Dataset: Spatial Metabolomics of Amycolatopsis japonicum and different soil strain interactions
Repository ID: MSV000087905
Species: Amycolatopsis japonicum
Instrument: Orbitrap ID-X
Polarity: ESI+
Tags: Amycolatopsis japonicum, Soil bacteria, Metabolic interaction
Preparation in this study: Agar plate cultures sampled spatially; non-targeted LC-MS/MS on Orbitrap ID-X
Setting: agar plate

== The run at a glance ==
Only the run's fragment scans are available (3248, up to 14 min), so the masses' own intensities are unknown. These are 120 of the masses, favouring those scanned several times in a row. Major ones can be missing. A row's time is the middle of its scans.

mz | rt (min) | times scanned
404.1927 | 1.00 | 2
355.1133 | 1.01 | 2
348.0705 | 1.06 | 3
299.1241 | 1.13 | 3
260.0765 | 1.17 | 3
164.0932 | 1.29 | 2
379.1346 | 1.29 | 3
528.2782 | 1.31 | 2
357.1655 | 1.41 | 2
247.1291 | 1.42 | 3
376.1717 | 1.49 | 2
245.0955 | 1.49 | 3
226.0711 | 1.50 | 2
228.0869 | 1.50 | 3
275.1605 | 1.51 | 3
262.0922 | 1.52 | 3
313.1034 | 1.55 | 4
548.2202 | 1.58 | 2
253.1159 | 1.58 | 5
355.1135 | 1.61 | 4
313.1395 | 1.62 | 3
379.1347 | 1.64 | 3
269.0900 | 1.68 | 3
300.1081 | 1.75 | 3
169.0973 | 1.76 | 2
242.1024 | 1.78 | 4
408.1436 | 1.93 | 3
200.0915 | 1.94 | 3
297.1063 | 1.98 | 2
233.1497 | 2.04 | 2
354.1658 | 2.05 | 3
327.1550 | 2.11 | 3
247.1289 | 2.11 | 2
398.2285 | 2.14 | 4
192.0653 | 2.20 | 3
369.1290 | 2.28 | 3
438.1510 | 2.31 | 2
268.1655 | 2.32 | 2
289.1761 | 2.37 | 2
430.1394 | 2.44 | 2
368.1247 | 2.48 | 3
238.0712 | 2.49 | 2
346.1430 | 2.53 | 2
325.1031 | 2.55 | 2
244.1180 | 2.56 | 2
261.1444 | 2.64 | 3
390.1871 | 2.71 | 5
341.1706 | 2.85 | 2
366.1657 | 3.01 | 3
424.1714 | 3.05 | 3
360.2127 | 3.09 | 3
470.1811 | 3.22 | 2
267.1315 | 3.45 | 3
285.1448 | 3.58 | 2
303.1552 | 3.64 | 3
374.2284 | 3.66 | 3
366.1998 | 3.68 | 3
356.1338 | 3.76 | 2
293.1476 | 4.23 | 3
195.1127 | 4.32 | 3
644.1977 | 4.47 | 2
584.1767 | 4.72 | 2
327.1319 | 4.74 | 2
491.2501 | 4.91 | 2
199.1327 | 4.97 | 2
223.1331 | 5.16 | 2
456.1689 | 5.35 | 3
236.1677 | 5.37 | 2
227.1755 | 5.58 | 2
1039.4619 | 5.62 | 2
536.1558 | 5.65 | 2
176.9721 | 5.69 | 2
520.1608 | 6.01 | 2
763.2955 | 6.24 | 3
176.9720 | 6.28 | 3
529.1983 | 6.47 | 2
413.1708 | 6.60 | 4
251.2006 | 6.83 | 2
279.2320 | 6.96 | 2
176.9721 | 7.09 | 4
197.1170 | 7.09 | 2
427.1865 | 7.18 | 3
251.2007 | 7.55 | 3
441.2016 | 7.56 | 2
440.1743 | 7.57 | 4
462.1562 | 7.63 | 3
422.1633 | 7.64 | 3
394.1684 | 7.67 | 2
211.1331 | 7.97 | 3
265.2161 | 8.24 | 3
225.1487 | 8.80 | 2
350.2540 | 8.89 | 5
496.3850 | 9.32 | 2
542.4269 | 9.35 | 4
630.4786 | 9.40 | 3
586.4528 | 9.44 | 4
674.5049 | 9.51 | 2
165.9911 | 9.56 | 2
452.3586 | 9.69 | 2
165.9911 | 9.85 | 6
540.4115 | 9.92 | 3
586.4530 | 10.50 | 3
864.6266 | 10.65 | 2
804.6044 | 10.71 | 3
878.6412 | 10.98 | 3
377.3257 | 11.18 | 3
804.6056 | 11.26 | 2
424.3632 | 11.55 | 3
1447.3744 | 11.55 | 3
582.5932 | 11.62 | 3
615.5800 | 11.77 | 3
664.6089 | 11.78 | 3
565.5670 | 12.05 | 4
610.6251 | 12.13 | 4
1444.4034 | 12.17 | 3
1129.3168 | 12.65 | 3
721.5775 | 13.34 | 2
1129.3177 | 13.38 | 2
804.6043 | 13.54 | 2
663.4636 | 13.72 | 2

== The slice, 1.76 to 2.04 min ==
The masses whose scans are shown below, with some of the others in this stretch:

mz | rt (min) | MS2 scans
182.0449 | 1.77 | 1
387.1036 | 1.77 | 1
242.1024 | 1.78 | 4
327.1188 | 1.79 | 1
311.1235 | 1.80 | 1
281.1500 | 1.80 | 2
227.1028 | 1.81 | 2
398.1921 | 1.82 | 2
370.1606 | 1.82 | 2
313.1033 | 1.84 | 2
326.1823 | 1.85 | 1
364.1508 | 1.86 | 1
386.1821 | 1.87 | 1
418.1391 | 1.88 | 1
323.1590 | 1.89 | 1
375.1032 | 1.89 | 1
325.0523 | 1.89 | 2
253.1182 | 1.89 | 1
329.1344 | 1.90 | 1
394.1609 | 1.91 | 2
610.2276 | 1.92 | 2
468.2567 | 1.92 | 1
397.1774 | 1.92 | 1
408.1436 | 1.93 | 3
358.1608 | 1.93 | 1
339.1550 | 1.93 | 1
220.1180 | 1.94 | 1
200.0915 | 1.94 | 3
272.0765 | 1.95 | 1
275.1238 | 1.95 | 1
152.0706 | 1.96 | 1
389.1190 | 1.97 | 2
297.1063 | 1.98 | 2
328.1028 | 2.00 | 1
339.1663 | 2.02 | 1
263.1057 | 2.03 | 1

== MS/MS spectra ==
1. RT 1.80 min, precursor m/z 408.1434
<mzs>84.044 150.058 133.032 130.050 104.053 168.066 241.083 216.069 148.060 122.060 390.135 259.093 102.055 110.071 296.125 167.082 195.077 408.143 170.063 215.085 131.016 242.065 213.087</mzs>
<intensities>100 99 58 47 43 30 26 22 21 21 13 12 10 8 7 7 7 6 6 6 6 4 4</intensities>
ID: C15H26N3O8S+; most likely C15H25N3O8S as [M+H]+. No structure assigned. (p = 1.00). Likely class: Carboxylic acids and derivatives.
Chance of each structure for C15H25N3O8S [M+H]+:
- 0.23 gamma-Glutamyl-gamma-glutamyl-methionine, CSCCC(NC(=O)CCC(NC(=O)CCC(N)C(=O)O)C(=O)O)C(=O)O
- 0.03 CSCCC(NC(=O)CCC(N)C(=O)NC(CCC(=O)O)C(=O)O)C(=O)O (in silico)
- 0.74 something else
Peak assignments:
- m/z 84.044 C4H6NO+
- m/z 102.055 C4H8NO2+
- m/z 104.053 C4H10NS+
- m/z 110.071 C5H8N3+
- m/z 122.060 C7H8NO+
- m/z 130.050 C5H8NO3+
- m/z 131.016 C5H7O2S+
- m/z 133.032 C5H9O2S+
- m/z 148.060 C5H10NO4+
- m/z 150.058 C5H12NO2S+
- m/z 167.082 C8H11N2O2+
- m/z 168.066 C8H10NO3+
- m/z 170.063 C8H12NOS+
- m/z 195.077 C9H11N2O3+
- m/z 213.087 C9H13N2O4+
- m/z 215.085 C9H15N2O2S+
- m/z 216.069 C9H14NO3S+
- m/z 242.065 C10H12NO6+
- m/z 408.143 C15H26N3O8S+ precursor

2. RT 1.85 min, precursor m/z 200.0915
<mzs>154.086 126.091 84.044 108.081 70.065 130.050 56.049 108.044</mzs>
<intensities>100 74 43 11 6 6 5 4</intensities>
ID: The ion is C9H14NO4+. (p = 0.99).
Peak assignments:
- m/z 56.049 C3H6N+
- m/z 70.065 C4H8N+
- m/z 84.044 C4H6NO+
- m/z 108.044 C6H6NO+
- m/z 108.081 C7H10N+
- m/z 126.091 C7H12NO+
- m/z 130.050 C5H8NO3+
- m/z 154.086 C8H12NO2+

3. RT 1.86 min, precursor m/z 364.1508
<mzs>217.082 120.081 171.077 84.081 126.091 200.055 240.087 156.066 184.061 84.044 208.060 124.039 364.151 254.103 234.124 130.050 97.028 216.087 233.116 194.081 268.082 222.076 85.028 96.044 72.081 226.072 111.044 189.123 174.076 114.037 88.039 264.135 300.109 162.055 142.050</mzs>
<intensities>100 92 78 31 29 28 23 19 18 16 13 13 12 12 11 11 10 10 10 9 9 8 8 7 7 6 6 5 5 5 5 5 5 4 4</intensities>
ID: The ion is C17H22N3O6+. (p = 1.00). Likely class: Carboxylic acids and derivatives.
Chance of each structure for C17H21N3O6 [M+H]+:
- 0.12 COC(=O)C=CC(=O)NCC(NC(=O)C(N)Cc1ccccc1)C(=O)O
- 0.03 NC(Cc1ccccc1)C(=O)NC(CN1C(=O)CCC1C(=O)O)C(=O)O (in silico)
- 0.03 C=C(NC(=O)C(N)Cc1ccccc1)C(=O)NC(CCC(=O)O)C(=O)O (in silico)
- 0.82 something else
Peak assignments:
- m/z 72.081 C4H10N+
- m/z 84.044 C4H6NO+
- m/z 84.081 C5H10N+
- m/z 85.028 C4H5O2+
- m/z 88.039 C3H6NO2+
- m/z 96.044 C5H6NO+
- m/z 97.028 C5H5O2+
- m/z 111.044 C6H7O2+
- m/z 120.081 C8H10N+
- m/z 124.039 C6H6NO2+
- m/z 126.091 C7H12NO+
- m/z 130.050 C5H8NO3+
- m/z 142.050 C6H8NO3+
- m/z 156.066 C7H10NO3+
- m/z 162.055 C9H8NO2+
- m/z 171.077 C7H11N2O3+
- m/z 174.076 C7H12NO4+
- m/z 184.061 C8H10NO4+
- m/z 189.123 C8H17N2O3+
- m/z 194.081 C10H12NO3+
- m/z 200.055 C8H10NO5+
- m/z 208.060 C10H10NO4+
- m/z 216.087 C9H14NO5+
- m/z 217.082 C8H13N2O5+
- m/z 222.076 C11H12NO4+
- m/z 233.116 C14H17O3+
- m/z 234.124 C12H16N3O2+
- m/z 240.087 C11H14NO5+
- m/z 254.103 C12H16NO5+
- m/z 264.135 C13H18N3O3+
- m/z 268.082 C12H14NO6+
- m/z 364.151 C17H22N3O6+ precursor

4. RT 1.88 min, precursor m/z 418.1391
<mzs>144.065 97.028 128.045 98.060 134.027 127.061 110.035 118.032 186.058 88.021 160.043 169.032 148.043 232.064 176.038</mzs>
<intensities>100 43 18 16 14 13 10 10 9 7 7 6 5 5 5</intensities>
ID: C15H24N5O7S+; most likely C15H23N5O7S as [M+H]+. No structure assigned. (p = 0.95).
Chance of each structure for C15H23N5O7S [M+H]+:
- 0.19 CC(=O)NC(CCSCC1OC(n2cnc(C(N)=O)c2N)C(O)C1O)C(=O)O (in silico)
- 0.81 something else
Peak assignments:
- m/z 88.021 C3H6NS+
- m/z 97.028 C5H5O2+
- m/z 98.060 C5H8NO+
- m/z 110.035 C4H4N3O+
- m/z 118.032 C4H8NOS+
- m/z 127.061 C4H7N4O+
- m/z 128.045 C4H6N3O2+
- m/z 134.027 C4H8NO2S+
- m/z 144.065 C6H10NO3+
- m/z 148.043 C5H10NO2S+
- m/z 160.043 C6H10NO2S+
- m/z 169.032 C8H9O2S+
- m/z 176.038 C6H10NO3S+
- m/z 186.058 C8H12NO2S+
- m/z 232.064 C9H14NO4S+

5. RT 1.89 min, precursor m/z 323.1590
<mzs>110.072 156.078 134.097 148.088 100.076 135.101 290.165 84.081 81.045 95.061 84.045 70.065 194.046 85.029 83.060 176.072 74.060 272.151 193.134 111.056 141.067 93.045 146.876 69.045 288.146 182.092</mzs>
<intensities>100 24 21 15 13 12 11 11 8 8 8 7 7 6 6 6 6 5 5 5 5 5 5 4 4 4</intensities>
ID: Fragments with one fitting formula: 95.061 C5H7N2+, 85.029 C4H5O2+, 84.081 C5H10N+, 84.045 C4H6NO+, 83.060 C4H7N2+, 81.045 C4H5N2+, 74.060 C3H8NO+, 70.065 C4H8N+.

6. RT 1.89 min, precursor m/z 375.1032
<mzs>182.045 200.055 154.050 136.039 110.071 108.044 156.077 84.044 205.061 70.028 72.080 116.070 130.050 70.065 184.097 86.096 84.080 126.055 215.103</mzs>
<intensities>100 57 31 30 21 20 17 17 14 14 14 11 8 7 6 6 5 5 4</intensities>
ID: Fragments with one fitting formula: 156.077 C6H10N3O2+, 154.050 C7H8NO3+, 130.050 C5H8NO3+, 116.070 C5H10NO2+, 110.071 C5H8N3+, 108.044 C6H6NO+, 86.096 C5H12N+, 84.080 C5H10N+, 84.044 C4H6NO+, 72.080 C4H10N+, 70.065 C4H8N+, 70.028 C3H4NO+. Commonly read as 110.071 (histidine immonium), 84.044 (glutamate or glutamine fragment), though other structures fit.

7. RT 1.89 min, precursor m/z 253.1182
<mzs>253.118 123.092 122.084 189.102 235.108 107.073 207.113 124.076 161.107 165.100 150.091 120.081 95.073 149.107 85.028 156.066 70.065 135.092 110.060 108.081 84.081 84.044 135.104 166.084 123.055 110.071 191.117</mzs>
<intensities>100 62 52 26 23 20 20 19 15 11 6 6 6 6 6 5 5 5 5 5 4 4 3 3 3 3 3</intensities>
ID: The ion is C12H17N2O4+. (p = 0.99).
Peak assignments:
- m/z 70.065 C4H8N+
- m/z 84.044 C4H6NO+
- m/z 84.081 C5H10N+
- m/z 85.028 C4H5O2+
- m/z 107.073 C7H9N+•
- m/z 108.081 C7H10N+
- m/z 110.060 C6H8NO+
- m/z 120.081 C8H10N+
- m/z 122.084 C7H10N2+•
- m/z 123.055 C6H7N2O+
- m/z 123.092 C7H11N2+
- m/z 124.076 C7H10NO+
- m/z 135.092 C8H11N2+
- m/z 149.107 C9H13N2+
- m/z 150.091 C9H12NO+
- m/z 156.066 C7H10NO3+
- m/z 161.107 C10H13N2+
- m/z 189.102 C11H13N2O+
- m/z 191.117 C11H15N2O+
- m/z 207.113 C11H15N2O2+
- m/z 235.108 C12H15N2O3+
- m/z 253.118 C12H17N2O4+ precursor

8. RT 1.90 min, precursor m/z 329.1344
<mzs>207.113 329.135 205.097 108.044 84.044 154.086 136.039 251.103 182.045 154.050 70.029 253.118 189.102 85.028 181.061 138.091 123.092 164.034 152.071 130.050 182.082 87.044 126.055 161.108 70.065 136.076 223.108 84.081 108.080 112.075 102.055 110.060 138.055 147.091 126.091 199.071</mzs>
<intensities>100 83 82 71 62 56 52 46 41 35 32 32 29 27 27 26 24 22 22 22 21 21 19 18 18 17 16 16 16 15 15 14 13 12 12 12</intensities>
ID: C14H21N2O7+; most likely C14H20N2O7 as [M+H]+. No structure assigned. (p = 0.82). Likely class: Carboxylic acids and derivatives.
Peak assignments:
- m/z 70.029 C3H4NO+
- m/z 70.065 C4H8N+
- m/z 84.044 C4H6NO+
- m/z 84.081 C5H10N+
- m/z 85.028 C4H5O2+
- m/z 87.044 C4H7O2+
- m/z 102.055 C4H8NO2+
- m/z 108.044 C6H6NO+
- m/z 108.080 C7H10N+
- m/z 110.060 C6H8NO+
- m/z 112.075 C6H10NO+
- m/z 123.092 C7H11N2+
- m/z 126.055 C6H8NO2+
- m/z 126.091 C7H12NO+
- m/z 130.050 C5H8NO3+
- m/z 136.039 C7H6NO2+
- m/z 136.076 C8H10NO+
- m/z 138.055 C7H8NO2+
- m/z 138.091 C8H12NO+
- m/z 147.091 C9H11N2+
- m/z 152.071 C8H10NO2+
- m/z 154.050 C7H8NO3+
- m/z 154.086 C8H12NO2+
- m/z 161.108 C10H13N2+
- m/z 164.034 C8H6NO3+
- m/z 181.061 C8H9N2O3+
- m/z 182.045 C8H8NO4+
- m/z 182.082 C9H12NO3+
- m/z 189.102 C11H13N2O+
- m/z 199.071 C8H11N2O4+
- m/z 205.097 C11H13N2O2+
- m/z 207.113 C11H15N2O2+
- m/z 223.108 C11H15N2O3+
- m/z 251.103 C12H15N2O4+
- m/z 253.118 C12H17N2O4+
- m/z 329.135 C14H21N2O7+ precursor

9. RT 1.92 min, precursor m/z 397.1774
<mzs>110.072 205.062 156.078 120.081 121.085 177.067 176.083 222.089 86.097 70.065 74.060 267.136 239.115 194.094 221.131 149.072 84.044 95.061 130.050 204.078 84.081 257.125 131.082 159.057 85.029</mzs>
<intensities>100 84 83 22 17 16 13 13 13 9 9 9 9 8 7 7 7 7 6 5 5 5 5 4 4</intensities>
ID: Fragments with one fitting formula: 130.050 C5H8NO3+, 95.061 C5H7N2+, 86.097 C5H12N+, 84.081 C5H10N+, 84.044 C4H6NO+, 74.060 C3H8NO+, 70.065 C4H8N+.

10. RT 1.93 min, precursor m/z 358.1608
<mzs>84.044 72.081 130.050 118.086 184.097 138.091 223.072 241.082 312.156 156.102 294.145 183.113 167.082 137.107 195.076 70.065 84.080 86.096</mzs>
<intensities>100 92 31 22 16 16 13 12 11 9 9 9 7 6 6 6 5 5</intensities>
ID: The ion is C15H24N3O7+. (p = 0.99). Likely class: Carboxylic acids and derivatives.
Peak assignments:
- m/z 70.065 C4H8N+
- m/z 72.081 C4H10N+
- m/z 84.044 C4H6NO+
- m/z 84.080 C5H10N+
- m/z 86.096 C5H12N+
- m/z 118.086 C5H12NO2+
- m/z 130.050 C5H8NO3+
- m/z 137.107 C8H13N2+
- m/z 138.091 C8H12NO+
- m/z 156.102 C8H14NO2+
- m/z 167.082 C8H11N2O2+
- m/z 183.113 C9H15N2O2+
- m/z 184.097 C9H14NO3+
- m/z 195.076 C9H11N2O3+
- m/z 223.072 C10H11N2O4+
- m/z 241.082 C10H13N2O5+
- m/z 294.145 C14H20N3O4+

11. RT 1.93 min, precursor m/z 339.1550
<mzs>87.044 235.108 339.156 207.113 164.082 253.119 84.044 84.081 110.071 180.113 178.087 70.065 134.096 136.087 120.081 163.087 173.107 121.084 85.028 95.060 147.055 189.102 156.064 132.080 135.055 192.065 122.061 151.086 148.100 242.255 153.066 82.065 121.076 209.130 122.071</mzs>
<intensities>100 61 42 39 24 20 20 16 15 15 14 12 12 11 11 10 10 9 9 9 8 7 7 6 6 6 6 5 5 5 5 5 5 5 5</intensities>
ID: Best ion formula, uncertain: C16H23N2O6+. Another ion of the same compound would help confirm this. (p = 0.56).
Peak assignments:
- m/z 70.065 C4H8N+
- m/z 82.065 C5H8N+
- m/z 84.044 C4H6NO+
- m/z 84.081 C5H10N+
- m/z 85.028 C4H5O2+
- m/z 87.044 C4H7O2+
- m/z 95.060 C5H7N2+
- m/z 120.081 C8H10N+
- m/z 121.076 C7H9N2+
- m/z 122.061 C7H8NO+
- m/z 132.080 C9H10N+
- m/z 134.096 C9H12N+
- m/z 135.055 C7H7N2O+
- m/z 147.055 C8H7N2O+
- m/z 151.086 C8H11N2O+
- m/z 153.066 C7H9N2O2+
- m/z 156.064 C7H10NO3+
- m/z 163.087 C9H11N2O+
- m/z 173.107 C11H13N2+
- m/z 178.087 C10H12NO2+
- m/z 180.113 C11H16O2+•
- m/z 189.102 C11H13N2O+
- m/z 192.065 C10H10NO3+
- m/z 207.113 C11H15N2O2+
- m/z 235.108 C12H15N2O3+
- m/z 253.119 C12H17N2O4+
- m/z 339.156 C16H23N2O6+ precursor

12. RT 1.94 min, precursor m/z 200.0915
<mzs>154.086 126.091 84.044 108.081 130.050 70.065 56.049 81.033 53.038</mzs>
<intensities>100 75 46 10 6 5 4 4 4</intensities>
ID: The ion is C9H14NO4+. (p = 0.99). Likely class: Carboxylic acids and derivatives.
Peak assignments:
- m/z 53.038 C4H5+
- m/z 56.049 C3H6N+
- m/z 70.065 C4H8N+
- m/z 81.033 C5H5O+
- m/z 84.044 C4H6NO+
- m/z 108.081 C7H10N+
- m/z 126.091 C7H12NO+
- m/z 130.050 C5H8NO3+
- m/z 154.086 C8H12NO2+

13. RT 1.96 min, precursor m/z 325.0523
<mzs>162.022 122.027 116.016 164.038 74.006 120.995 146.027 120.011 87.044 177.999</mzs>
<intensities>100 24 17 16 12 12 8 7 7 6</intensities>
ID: C10H17N2O6S2+; most likely C10H16N2O6S2 as [M+H]+. No structure assigned. (p = 0.97).
Chance of each structure for C10H16N2O6S2 [M+H]+:
- 0.15 N,N'-Diacetyl-L-cystine, CC(=O)NC(CSSCC(NC(C)=O)C(=O)O)C(=O)O
- 0.85 something else
Peak assignments:
- m/z 74.006 C2H4NS+
- m/z 87.044 C4H7O2+
- m/z 116.016 C4H6NOS+
- m/z 120.011 C3H6NO2S+
- m/z 120.995 C3H5O3S+
- m/z 122.027 C3H8NO2S+
- m/z 146.027 C5H8NO2S+
- m/z 162.022 C5H8NO3S+
- m/z 164.038 C5H10NO3S+
- m/z 177.999 C5H8NO2S2+

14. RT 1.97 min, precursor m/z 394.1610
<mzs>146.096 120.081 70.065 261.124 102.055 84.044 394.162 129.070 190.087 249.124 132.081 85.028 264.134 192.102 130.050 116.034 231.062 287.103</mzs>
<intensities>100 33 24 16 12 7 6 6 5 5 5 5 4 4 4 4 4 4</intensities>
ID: Best ion formula, uncertain: C18H24N3O7+. (p = 0.51).
Peak assignments:
- m/z 70.065 C4H8N+
- m/z 84.044 C4H6NO+
- m/z 85.028 C4H5O2+
- m/z 102.055 C4H8NO2+
- m/z 116.034 C4H6NO3+
- m/z 120.081 C8H10N+
- m/z 129.070 C10H9+
- m/z 130.050 C5H8NO3+
- m/z 132.081 C9H10N+
- m/z 146.096 C10H12N+
- m/z 190.087 C11H12NO2+
- m/z 192.102 C11H14NO2+
- m/z 261.124 C14H17N2O3+
- m/z 264.134 C13H18N3O3+
- m/z 287.103 C15H15N2O4+
- m/z 394.162 C18H24N3O7+ precursor

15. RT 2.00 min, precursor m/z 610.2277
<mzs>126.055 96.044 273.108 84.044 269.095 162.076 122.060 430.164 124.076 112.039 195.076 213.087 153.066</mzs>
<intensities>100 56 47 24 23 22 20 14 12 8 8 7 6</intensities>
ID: Neutral losses: C6H12O6 to 430.164. Fragments with one fitting formula: 162.076 C6H12NO4+, 153.066 C7H9N2O2+, 126.055 C6H8NO2+, 124.076 C7H10NO+, 122.060 C7H8NO+, 112.039 C5H6NO2+, 96.044 C5H6NO+, 84.044 C4H6NO+. Commonly read as 84.044 (glutamate or glutamine fragment), though other structures fit.

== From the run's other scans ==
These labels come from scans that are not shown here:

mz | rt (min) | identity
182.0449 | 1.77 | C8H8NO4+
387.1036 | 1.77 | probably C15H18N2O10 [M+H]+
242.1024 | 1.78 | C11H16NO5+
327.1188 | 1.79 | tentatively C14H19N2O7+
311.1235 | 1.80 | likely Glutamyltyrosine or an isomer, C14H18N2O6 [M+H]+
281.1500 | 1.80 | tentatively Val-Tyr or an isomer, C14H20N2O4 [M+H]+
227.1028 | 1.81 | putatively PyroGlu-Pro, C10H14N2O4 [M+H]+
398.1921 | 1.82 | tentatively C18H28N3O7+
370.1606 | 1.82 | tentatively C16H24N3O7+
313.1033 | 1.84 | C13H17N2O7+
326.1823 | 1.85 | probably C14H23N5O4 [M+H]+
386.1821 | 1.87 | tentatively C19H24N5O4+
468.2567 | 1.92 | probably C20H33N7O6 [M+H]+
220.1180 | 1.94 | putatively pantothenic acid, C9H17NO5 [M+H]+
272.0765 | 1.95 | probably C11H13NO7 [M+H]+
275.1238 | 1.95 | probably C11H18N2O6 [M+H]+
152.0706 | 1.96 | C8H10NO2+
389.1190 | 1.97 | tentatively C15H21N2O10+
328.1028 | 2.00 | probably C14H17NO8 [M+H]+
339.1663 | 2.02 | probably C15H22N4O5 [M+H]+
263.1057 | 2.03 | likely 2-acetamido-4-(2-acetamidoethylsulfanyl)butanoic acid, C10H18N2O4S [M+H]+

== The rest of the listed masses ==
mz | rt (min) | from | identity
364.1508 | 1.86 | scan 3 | C17H22N3O6+
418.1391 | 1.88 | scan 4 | probably C15H23N5O7S [M+H]+
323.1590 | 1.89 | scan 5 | not assigned
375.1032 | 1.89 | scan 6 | not assigned
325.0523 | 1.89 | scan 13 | probably C10H16N2O6S2 [M+H]+
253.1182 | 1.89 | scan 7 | C12H17N2O4+
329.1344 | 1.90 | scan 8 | probably C14H20N2O7 [M+H]+
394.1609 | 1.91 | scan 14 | tentatively C18H24N3O7+
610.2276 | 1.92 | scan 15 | not assigned
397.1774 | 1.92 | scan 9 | not assigned
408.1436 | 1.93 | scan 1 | probably C15H25N3O8S [M+H]+
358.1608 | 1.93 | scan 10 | C15H24N3O7+
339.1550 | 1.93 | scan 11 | tentatively C16H23N2O6+
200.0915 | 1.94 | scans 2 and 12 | C9H14NO4+
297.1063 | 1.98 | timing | probably [M+Na]+ of the molecule that gives 275.1238 (C11H18N2O6)

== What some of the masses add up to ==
- At 1.95 min, 2 masses probably come from one molecule, C11H18N2O6: 275.1238 [M+H]+ and 297.1063 [M+Na]+.